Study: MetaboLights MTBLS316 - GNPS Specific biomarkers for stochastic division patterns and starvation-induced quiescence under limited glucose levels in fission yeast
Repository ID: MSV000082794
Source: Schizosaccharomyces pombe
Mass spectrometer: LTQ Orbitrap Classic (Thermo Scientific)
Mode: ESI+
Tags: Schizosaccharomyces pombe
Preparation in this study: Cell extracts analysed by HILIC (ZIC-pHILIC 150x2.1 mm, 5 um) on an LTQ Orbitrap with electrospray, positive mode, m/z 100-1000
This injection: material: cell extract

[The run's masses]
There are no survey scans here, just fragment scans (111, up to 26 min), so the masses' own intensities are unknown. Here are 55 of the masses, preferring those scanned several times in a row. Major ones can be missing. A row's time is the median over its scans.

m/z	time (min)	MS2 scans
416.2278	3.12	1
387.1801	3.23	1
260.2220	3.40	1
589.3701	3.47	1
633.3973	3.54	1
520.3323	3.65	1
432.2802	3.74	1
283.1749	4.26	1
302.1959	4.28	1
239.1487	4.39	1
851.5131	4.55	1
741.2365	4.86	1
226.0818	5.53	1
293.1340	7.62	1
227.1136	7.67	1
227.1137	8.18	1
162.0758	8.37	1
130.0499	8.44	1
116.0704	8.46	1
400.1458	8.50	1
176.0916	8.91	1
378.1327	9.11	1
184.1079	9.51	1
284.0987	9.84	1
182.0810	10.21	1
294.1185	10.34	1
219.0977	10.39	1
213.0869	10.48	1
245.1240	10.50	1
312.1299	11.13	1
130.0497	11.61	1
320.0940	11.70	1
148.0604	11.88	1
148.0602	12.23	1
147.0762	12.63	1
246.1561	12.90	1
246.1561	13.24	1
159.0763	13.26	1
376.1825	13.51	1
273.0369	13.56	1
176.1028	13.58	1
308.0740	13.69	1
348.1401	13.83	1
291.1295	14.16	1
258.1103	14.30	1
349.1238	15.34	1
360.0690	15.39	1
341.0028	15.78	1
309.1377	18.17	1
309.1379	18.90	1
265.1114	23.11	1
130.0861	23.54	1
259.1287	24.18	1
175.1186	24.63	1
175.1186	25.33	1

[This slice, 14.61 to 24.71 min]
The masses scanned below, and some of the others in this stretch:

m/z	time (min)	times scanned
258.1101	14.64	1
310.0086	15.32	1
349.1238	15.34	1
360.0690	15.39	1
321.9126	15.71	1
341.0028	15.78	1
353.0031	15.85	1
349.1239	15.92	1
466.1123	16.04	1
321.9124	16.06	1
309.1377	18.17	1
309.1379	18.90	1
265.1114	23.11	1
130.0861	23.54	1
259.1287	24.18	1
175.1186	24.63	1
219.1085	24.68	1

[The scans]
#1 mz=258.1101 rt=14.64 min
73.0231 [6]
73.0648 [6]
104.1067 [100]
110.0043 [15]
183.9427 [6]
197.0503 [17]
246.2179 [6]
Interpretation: Peaks explained: 104.1067 C5H14NO+, 73.0648 C4H9O+. Best ion formula, uncertain: C8H21NO6P+.

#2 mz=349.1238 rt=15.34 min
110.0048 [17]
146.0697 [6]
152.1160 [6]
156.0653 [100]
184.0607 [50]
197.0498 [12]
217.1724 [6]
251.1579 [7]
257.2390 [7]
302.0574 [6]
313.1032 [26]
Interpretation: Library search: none. Tentative formulas, best first: C14H25N2O4S2+ 0.15. Precursor loses 2 H2O to 313.1032. Low-mass fragments fit 156.0653 C7H10NO3+.

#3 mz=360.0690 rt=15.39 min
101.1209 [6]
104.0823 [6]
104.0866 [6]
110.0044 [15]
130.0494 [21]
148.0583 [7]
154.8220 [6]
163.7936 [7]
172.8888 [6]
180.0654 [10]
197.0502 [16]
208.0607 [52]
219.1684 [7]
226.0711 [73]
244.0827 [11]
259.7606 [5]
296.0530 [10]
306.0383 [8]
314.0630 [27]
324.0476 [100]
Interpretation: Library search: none. Tentative formulas, best first: C11H15N5O7P+ 0.37. Precursor loses 2 H2O to 324.0476, CH2O2 to 314.0630. Low-mass fragments fit 130.0494 C5H8NO3+, 104.0823 C3H10N3O+.

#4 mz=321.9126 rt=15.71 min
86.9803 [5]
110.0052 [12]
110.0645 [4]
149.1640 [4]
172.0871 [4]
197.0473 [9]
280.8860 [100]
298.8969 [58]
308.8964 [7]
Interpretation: Likely inorganic or metal-containing ion.

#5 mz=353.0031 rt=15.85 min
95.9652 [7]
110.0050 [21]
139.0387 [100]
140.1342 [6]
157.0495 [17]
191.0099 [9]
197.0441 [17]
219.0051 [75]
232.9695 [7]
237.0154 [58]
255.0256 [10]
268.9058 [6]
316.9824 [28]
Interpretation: Fragment formulas: 316.9824 C7H11O10P2+, 255.0256 C7H12O8P+, 191.0099 C6H8O5P+, 157.0495 C7H9O4+, 139.0387 C7H7O3+. Best ion formula, uncertain: C7H15O12P2+.

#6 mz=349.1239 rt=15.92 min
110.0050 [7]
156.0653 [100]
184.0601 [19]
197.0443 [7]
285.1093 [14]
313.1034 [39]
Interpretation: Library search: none. Tentative formulas, best first: C14H25N2O4S2+ 0.22. Precursor loses 2 H2O to 313.1034, CH2O2 + H2O to 285.1093. Low-mass fragments fit 156.0653 C7H10NO3+.

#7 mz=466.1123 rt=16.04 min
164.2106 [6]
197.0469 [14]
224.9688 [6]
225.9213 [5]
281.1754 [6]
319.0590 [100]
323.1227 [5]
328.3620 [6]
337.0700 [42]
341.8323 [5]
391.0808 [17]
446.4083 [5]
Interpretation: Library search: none. Tentative formulas, best first: C19H25NNaO9S+ 0.15. Precursor loses C2H5NO2 to 391.0808, C5H7NO3 to 337.0700.

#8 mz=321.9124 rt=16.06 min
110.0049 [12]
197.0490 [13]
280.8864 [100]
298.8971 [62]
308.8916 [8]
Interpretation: Likely inorganic or metal-containing ion.

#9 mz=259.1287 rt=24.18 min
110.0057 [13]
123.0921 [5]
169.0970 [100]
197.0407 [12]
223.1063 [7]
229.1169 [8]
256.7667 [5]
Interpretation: Assigned product ions: 229.1169 C10H17N2O4+, 169.0970 C8H13N2O2+. Best ion formula, uncertain: C11H19N2O5+.

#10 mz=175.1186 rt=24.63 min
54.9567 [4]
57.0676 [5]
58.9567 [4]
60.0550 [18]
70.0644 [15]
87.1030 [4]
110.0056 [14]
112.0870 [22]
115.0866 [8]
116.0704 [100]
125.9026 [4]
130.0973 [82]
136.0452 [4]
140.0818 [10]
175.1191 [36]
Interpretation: Fragments: 140.0818 C6H10N3O+, 130.0973 C5H12N3O+, 116.0704 C5H10NO2+, 115.0866 C5H11N2O+, 112.0870 C5H10N3+, 70.0644 C4H8N+. Tentatively Arginine, NC(N)=NCCCC(N)C(=O)O (C6H14N4O2, [M+H]+). Class: Carboxylic acids and derivatives.
Chance of each structure for C6H14N4O2 [M+H]+: Arginine, NC(N)=NCCCC(N)C(=O)O, p=0.58; [1-amino-4-(diaminomethylideneamino)butyl] formate, NC(N)=NCCCC(N)OC=O, p=0.04; 3-amino-5-(diaminomethylideneamino)pentanoic acid, N=C(N)NCCC(N)CC(=O)O, p=0.03; something else, p=0.35

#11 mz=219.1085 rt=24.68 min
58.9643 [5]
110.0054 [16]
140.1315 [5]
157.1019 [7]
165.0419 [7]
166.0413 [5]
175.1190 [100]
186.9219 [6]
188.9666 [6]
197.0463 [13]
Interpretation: Best ion formula, uncertain: C7H15N4O4+. A better scan would help confirm this.

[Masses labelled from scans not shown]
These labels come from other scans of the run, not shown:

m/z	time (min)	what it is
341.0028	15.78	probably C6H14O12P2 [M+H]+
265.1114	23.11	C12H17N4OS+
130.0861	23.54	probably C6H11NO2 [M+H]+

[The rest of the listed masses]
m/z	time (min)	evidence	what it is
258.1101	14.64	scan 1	tentatively C8H21NO6P+
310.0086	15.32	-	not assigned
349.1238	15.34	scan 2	not assigned
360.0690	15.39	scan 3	not assigned
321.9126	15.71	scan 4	probably an inorganic or metal-containing ion
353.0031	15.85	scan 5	tentatively C7H15O12P2+
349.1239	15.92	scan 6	not assigned
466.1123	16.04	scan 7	not assigned
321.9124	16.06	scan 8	probably an inorganic or metal-containing ion
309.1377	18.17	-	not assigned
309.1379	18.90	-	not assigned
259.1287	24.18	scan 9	tentatively C11H19N2O5+
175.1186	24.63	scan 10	tentatively Arginine, C6H14N4O2 [M+H]+
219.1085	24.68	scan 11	tentatively C7H15N4O4+